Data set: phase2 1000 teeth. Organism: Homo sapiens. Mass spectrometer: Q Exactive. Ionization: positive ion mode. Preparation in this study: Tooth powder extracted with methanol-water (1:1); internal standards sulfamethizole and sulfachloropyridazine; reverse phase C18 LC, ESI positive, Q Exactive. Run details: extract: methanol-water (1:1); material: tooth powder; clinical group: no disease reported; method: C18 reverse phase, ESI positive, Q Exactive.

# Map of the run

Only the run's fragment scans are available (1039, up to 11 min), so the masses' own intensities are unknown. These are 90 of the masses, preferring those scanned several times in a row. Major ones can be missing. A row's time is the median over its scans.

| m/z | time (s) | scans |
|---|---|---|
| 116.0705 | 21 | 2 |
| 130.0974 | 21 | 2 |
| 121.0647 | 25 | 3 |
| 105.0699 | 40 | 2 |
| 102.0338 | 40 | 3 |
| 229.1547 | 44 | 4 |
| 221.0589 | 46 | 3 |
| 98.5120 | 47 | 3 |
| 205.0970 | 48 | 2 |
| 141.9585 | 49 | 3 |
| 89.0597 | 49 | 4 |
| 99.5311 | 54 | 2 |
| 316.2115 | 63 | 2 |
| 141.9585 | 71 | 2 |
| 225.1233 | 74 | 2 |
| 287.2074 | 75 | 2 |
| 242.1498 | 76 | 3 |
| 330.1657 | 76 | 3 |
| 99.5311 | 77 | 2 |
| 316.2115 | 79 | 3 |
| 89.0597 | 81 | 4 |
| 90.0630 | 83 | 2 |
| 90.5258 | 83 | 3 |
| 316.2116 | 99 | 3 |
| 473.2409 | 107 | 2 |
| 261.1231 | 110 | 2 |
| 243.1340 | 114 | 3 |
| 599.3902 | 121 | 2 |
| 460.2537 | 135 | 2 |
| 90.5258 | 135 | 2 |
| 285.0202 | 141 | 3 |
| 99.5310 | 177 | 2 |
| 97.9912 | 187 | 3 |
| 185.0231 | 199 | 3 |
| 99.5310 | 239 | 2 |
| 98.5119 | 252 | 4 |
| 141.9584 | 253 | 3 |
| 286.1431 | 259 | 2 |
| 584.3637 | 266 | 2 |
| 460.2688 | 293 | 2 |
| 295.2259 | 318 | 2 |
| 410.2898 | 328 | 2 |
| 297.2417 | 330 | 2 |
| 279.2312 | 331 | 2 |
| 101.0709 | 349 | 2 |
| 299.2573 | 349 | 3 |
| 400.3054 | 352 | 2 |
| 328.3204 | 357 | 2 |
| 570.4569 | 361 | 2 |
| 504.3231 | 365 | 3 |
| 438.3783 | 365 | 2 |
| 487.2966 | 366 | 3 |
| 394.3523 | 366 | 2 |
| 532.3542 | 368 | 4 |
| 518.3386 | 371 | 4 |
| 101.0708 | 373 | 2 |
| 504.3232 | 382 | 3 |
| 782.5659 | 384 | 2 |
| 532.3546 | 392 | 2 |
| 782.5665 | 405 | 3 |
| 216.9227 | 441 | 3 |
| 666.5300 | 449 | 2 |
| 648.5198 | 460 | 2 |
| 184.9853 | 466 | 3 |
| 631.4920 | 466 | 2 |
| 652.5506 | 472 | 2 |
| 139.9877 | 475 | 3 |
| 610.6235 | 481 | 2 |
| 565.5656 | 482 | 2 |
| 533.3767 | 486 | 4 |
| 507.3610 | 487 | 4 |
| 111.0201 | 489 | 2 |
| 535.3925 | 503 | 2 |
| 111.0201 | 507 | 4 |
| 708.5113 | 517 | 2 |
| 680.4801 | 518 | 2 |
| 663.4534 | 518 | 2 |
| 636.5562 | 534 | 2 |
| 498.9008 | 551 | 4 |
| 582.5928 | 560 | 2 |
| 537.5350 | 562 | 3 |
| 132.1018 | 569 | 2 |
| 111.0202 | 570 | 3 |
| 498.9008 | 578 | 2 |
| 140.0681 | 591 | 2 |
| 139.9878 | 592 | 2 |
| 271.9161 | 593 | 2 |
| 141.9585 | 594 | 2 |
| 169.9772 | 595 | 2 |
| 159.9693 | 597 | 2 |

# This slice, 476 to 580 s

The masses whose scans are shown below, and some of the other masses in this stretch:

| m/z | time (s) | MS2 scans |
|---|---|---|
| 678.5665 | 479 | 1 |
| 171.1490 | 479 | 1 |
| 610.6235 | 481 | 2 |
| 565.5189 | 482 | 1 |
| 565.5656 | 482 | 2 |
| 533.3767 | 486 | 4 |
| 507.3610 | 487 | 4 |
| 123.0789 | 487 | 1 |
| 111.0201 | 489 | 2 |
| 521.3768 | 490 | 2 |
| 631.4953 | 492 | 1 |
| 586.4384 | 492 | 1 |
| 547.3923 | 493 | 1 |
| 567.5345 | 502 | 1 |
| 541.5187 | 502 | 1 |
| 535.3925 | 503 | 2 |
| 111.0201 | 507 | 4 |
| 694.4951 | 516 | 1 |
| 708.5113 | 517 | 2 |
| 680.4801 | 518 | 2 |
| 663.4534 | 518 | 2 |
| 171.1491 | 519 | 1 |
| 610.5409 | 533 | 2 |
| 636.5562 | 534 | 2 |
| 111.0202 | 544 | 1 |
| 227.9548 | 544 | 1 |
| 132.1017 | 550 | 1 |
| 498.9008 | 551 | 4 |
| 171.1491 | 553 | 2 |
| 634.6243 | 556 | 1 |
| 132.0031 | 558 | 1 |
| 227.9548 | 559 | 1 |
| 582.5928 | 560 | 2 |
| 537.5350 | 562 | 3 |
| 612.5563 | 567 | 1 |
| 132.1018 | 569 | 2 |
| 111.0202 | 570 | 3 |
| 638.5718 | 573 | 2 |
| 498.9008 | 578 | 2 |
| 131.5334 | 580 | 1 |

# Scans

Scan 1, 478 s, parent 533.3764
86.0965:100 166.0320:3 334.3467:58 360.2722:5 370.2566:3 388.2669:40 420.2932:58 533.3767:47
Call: Low-mass fragments fit 86.0965 C5H12N+. Ranked ion formulas (unconfirmed): C31H53N2O3S+ 0.28. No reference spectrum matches.

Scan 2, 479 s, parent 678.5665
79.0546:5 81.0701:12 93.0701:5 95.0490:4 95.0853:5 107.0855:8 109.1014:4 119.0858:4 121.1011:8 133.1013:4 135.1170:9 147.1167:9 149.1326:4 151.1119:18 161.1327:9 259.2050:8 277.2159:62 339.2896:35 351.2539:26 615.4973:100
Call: Ion C41H76NO6+, likely [M+NH4]+ of C41H72O6; structure open. Class: Glycerolipids.
Peaks:
  79.0546: C6H7+
  81.0701: C6H9+
  93.0701: C7H9+
  95.0490: C6H7O+
  95.0853: C7H11+
  107.0855: C8H11+
  109.1014: C8H13+
  119.0858: C9H11+
  121.1011: C9H13+
  133.1013: C10H13+
  135.1170: C10H15+
  147.1167: C11H15+
  149.1326: C11H17+
  151.1119: C10H15O+
  161.1327: C12H17+
  259.2050: C18H27O+
  277.2159: C18H29O2+
  339.2896: C21H39O3+
  351.2539: C21H35O4+
  615.4973: C39H67O5+

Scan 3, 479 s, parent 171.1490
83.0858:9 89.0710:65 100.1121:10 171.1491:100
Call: Ion C9H19N2O+, likely [M+H]+ of C9H18N2O; structure open.
Ranked candidates for C9H18N2O [M+H]+:
  1-Cyclohexyl-3-ethylurea, CCNC(=O)NC1CCCCC1 24%
  2-amino-N-cyclohexylpropanamide, CC(N)C(=O)NC1CCCCC1 7%
  not listed 69%
Peaks:
  83.0858: C6H11+ (loss of C3H8N2O)
  89.0710: C3H9N2O+ (loss of C6H10)
  100.1121: C6H14N+ (loss of C3H5NO)
  171.1491: C9H19N2O+ precursor

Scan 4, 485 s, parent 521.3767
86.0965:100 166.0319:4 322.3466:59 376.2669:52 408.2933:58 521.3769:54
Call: Low-mass fragments fit 86.0965 C5H12N+. Ranked ion formulas (unconfirmed): C30H53N2O3S+ 0.31. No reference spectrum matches.

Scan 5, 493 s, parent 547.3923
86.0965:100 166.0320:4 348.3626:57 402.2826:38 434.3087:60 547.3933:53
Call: Low-mass fragments fit 86.0965 C5H12N+. Ranked ion formulas (unconfirmed): C32H55N2O3S+ 0.23. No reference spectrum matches.

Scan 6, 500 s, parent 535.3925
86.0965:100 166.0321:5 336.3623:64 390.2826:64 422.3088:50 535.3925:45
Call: Low-mass fragments fit 86.0965 C5H12N+. Ranked ion formulas (unconfirmed): C31H55N2O3S+ 0.30. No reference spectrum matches.

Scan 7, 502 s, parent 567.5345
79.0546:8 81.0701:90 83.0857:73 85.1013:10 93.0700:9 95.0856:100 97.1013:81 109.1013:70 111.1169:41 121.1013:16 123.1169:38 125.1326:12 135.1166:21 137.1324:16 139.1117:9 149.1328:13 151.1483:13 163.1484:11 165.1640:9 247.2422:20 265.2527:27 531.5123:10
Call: The ion is C36H71O4+. Class: Fatty Acyls.
Peaks:
  79.0546: C6H7+
  81.0701: C6H9+
  83.0857: C6H11+
  85.1013: C6H13+
  93.0700: C7H9+
  95.0856: C7H11+
  97.1013: C7H13+
  109.1013: C8H13+
  111.1169: C8H15+
  121.1013: C9H13+
  123.1169: C9H15+
  125.1326: C9H17+
  135.1166: C10H15+
  137.1324: C10H17+
  139.1117: C9H15O+
  149.1328: C11H17+
  151.1483: C11H19+
  163.1484: C12H19+
  165.1640: C12H21+
  247.2422: C18H31+
  265.2527: C18H33O+
  531.5123: C36H67O2+ (loss of 2 H2O)

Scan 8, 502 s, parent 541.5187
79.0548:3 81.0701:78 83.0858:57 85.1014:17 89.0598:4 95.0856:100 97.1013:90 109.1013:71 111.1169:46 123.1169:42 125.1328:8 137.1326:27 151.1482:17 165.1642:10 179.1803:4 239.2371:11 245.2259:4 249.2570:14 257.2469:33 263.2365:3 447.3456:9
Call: The ion is C34H69O4+.
Peaks:
  81.0701: C6H9+
  83.0858: C6H11+
  85.1014: C6H13+
  95.0856: C7H11+
  97.1013: C7H13+
  109.1013: C8H13+
  111.1169: C8H15+
  123.1169: C9H15+
  125.1328: C9H17+
  137.1326: C10H17+
  151.1482: C11H19+
  165.1642: C12H21+
  239.2371: C16H31O+
  249.2570: C18H33+
  257.2469: C16H33O2+

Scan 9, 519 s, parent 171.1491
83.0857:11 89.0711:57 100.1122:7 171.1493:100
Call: Ion C9H19N2O+, likely [M+H]+ of C9H18N2O; structure open.
Ranked candidates for C9H18N2O [M+H]+:
  2-amino-N-cyclohexylpropanamide, CC(N)C(=O)NC1CCCCC1 8%
  2-(methylamino)-N-(1-methylcyclopentyl)acetamide, CNCC(=O)NC1(C)CCCC1 4%
  1-Cyclohexyl-3-ethylurea, CCNC(=O)NC1CCCCC1 4%
  not listed 84%
Peaks:
  83.0857: C6H11+ (loss of C3H8N2O)
  89.0711: C3H9N2O+ (loss of C6H10)
  100.1122: C6H14N+ (loss of C3H5NO)
  171.1493: C9H19N2O+ precursor

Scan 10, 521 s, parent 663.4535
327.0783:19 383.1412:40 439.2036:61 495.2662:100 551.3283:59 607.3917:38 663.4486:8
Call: Putatively Tris(2,4-di-tert-butylphenyl)phosphate (C42H63O4P, [M+H]+): CC(C)(C)c1ccc(OP(=O)(Oc2ccc(C(C)(C)C)cc2C(C)(C)C)Oc2ccc(C(C)(C)C)cc2C(C)(C)C)c(C(C)(C)C)c1.
Peaks:
  383.1412: C22H24O4P+
  439.2036: C26H32O4P+
  495.2662: C30H40O4P+
  551.3283: C34H48O4P+
  607.3917: C38H56O4P+ (loss of C4H8)
  663.4486: C42H64O4P+ precursor

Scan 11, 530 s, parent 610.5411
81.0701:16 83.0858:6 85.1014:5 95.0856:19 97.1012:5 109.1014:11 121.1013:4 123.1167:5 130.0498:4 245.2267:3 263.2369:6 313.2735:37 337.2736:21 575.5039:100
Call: [M+NH4]+ of DG 16:0_18:2, C37H68O5 (rule-based lipid annotation).
Peaks:
  81.0701: C6H9+
  83.0858: C6H11+
  85.1014: C6H13+
  95.0856: C7H11+
  97.1012: C7H13+
  109.1014: C8H13+
  123.1167: C9H15+
  130.0498: C5H8NO3+
  263.2369: C18H31O+
  313.2735: C19H37O3+
  337.2736: C21H37O3+
  575.5039: C37H67O4+ (loss of H2O + NH3)

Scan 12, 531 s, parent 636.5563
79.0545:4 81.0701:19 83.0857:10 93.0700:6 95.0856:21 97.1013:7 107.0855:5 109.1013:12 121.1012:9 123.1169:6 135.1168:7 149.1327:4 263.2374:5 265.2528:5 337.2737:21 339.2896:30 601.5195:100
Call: Level 3: DG 18:1_18:2 | C39H70O5 | [M+NH4]+.
Peaks:
  81.0701: C6H9+
  83.0857: C6H11+
  93.0700: C7H9+
  95.0856: C7H11+
  97.1013: C7H13+
  107.0855: C8H11+
  109.1013: C8H13+
  121.1012: C9H13+
  123.1169: C9H15+
  135.1168: C10H15+
  263.2374: C18H31O+
  265.2528: C18H33O+
  337.2737: C21H37O3+
  339.2896: C21H39O3+
  601.5195: C39H69O4+ (loss of H2O + NH3)

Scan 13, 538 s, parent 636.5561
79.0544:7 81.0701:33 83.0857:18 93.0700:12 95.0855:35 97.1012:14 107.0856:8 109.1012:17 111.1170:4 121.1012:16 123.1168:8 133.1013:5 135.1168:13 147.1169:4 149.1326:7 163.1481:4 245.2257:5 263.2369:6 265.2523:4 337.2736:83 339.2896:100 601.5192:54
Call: Level 3: DG 18:1_18:2 | C39H70O5 | [M+NH4]+. Double-bond positions are not determined.
Peaks:
  79.0544: C6H7+
  81.0701: C6H9+
  83.0857: C6H11+
  93.0700: C7H9+
  95.0855: C7H11+
  97.1012: C7H13+
  107.0856: C8H11+
  109.1012: C8H13+
  111.1170: C8H15+
  121.1012: C9H13+
  123.1168: C9H15+
  133.1013: C10H13+
  135.1168: C10H15+
  147.1169: C11H15+
  149.1326: C11H17+
  245.2257: C18H29+
  263.2369: C18H31O+
  265.2523: C18H33O+
  337.2736: C21H37O3+
  339.2896: C21H39O3+
  601.5192: C39H69O4+ (loss of H2O + NH3)

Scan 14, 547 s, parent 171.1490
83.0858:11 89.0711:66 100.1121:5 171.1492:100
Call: Ion C9H19N2O+, likely [M+H]+ of C9H18N2O; structure open.
Ranked candidates for C9H18N2O [M+H]+:
  2-amino-N-cyclohexylpropanamide, CC(N)C(=O)NC1CCCCC1 8%
  2-(methylamino)-N-(1-methylcyclopentyl)acetamide, CNCC(=O)NC1(C)CCCC1 4%
  1-Cyclohexyl-3-ethylurea, CCNC(=O)NC1CCCCC1 4%
  not listed 84%
Peaks:
  83.0858: C6H11+ (loss of C3H8N2O)
  89.0711: C3H9N2O+ (loss of C6H10)
  100.1121: C6H14N+ (loss of C3H5NO)
  171.1492: C9H19N2O+ precursor

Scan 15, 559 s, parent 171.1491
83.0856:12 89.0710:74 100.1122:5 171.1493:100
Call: Ion C9H19N2O+, likely [M+H]+ of C9H18N2O; structure open.
Ranked candidates for C9H18N2O [M+H]+:
  2-amino-N-cyclohexylpropanamide, CC(N)C(=O)NC1CCCCC1 8%
  2-(methylamino)-N-(1-methylcyclopentyl)acetamide, CNCC(=O)NC1(C)CCCC1 4%
  1-Cyclohexyl-3-ethylurea, CCNC(=O)NC1CCCCC1 4%
  not listed 84%
Peaks:
  83.0856: C6H11+ (loss of C3H8N2O)
  89.0710: C3H9N2O+ (loss of C6H10)
  100.1122: C6H14N+ (loss of C3H5NO)
  171.1493: C9H19N2O+ precursor

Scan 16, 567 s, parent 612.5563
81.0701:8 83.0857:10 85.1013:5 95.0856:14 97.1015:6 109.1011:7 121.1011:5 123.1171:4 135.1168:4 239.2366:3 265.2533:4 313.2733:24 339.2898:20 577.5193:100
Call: The fragments point to diacylglycerol: DG 16:0_18:1, C37H70O5, [M+NH4]+. Chain lengths come from the fragments; sn-positions and double-bond positions are open.
Peaks:
  81.0701: C6H9+
  83.0857: C6H11+
  85.1013: C6H13+
  95.0856: C7H11+
  97.1015: C7H13+
  109.1011: C8H13+
  121.1011: C9H13+
  135.1168: C10H15+
  313.2733: C19H37O3+
  339.2898: C21H39O3+
  577.5193: C37H69O4+ (loss of H2O + NH3)

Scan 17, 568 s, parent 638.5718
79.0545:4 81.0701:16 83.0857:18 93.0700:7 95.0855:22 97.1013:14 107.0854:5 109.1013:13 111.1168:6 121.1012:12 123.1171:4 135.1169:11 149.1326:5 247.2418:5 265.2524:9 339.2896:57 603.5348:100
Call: The fragments point to diacylglycerol: DG 18:1_18:1, C39H72O5, [M+NH4]+. Chain lengths come from the fragments; sn-positions and double-bond positions are open.
Peaks:
  79.0545: C6H7+
  81.0701: C6H9+
  83.0857: C6H11+
  93.0700: C7H9+
  95.0855: C7H11+
  97.1013: C7H13+
  107.0854: C8H11+
  109.1013: C8H13+
  111.1168: C8H15+
  121.1012: C9H13+
  123.1171: C9H15+
  135.1169: C10H15+
  149.1326: C11H17+
  247.2418: C18H31+
  265.2524: C18H33O+
  339.2896: C21H39O3+
  603.5348: C39H71O4+ (loss of H2O + NH3)

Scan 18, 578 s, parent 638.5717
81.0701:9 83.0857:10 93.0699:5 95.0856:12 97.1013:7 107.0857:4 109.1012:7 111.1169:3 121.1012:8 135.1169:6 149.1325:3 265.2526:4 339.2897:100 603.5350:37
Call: Level 3: DG 18:1_18:1 | C39H72O5 | [M+NH4]+.
Peaks:
  81.0701: C6H9+
  83.0857: C6H11+
  93.0699: C7H9+
  95.0856: C7H11+
  97.1013: C7H13+
  109.1012: C8H13+
  121.1012: C9H13+
  135.1169: C10H15+
  265.2526: C18H33O+
  339.2897: C21H39O3+
  603.5350: C39H71O4+ (loss of H2O + NH3)

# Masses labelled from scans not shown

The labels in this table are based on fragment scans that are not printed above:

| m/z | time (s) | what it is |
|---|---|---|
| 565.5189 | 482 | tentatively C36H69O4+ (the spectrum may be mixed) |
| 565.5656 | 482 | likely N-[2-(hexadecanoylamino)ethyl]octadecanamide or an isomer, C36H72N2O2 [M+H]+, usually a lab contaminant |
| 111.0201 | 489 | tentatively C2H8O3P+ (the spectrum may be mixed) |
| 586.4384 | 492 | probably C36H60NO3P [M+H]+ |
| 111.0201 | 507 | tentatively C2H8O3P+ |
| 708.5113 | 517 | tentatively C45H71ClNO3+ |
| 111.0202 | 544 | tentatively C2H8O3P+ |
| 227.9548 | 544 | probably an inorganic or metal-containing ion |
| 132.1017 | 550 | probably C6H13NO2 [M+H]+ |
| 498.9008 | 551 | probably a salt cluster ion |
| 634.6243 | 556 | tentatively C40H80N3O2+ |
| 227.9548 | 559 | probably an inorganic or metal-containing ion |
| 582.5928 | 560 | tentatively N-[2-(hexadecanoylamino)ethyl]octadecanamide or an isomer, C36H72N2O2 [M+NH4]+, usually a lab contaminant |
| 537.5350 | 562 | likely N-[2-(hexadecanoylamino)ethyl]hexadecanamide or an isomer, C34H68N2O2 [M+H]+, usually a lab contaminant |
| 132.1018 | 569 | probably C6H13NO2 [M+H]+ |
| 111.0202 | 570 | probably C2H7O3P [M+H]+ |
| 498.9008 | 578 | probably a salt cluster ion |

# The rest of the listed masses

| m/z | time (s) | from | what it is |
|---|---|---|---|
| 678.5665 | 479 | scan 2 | probably C41H72O6 [M+NH4]+ |
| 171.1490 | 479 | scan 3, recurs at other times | probably C9H18N2O [M+H]+ (perhaps background, or a peak's tail) |
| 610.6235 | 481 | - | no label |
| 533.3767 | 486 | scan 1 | no label |
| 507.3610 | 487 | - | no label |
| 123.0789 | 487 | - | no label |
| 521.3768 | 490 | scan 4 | no label |
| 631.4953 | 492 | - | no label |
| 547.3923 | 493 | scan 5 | no label |
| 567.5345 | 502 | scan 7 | C36H71O4+ |
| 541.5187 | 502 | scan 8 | C34H69O4+ |
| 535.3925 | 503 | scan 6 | no label |
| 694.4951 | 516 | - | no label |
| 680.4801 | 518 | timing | probably [M+NH4]+ of the molecule that gives 663.4534 (putatively Tris(2,4-di-tert-butylphenyl)phosphate), usually a lab contaminant |
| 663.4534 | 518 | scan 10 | putatively Tris(2,4-di-tert-butylphenyl)phosphate, C42H63O4P [M+H]+, usually a lab contaminant |
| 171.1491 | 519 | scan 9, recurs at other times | probably C9H18N2O [M+H]+ (perhaps background, or a peak's tail) |
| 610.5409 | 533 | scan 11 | DG 16:0_18:2, C37H68O5 [M+NH4]+ |
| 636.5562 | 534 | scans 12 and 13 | DG 18:1_18:2, C39H70O5 [M+NH4]+ |
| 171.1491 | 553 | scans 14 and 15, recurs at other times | probably C9H18N2O [M+H]+ (perhaps background, or a peak's tail) |
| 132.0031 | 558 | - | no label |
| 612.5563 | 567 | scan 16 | DG 16:0_18:1, C37H70O5 [M+NH4]+ |
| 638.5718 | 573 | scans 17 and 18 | DG 18:1_18:1, C39H72O5 [M+NH4]+ |
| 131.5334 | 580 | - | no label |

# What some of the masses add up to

- At 518 s, 2 masses probably come from one molecule, putatively Tris(2,4-di-tert-butylphenyl)phosphate (C42H63O4P), usually a lab contaminant: 663.4534 [M+H]+ and 680.4801 [M+NH4]+.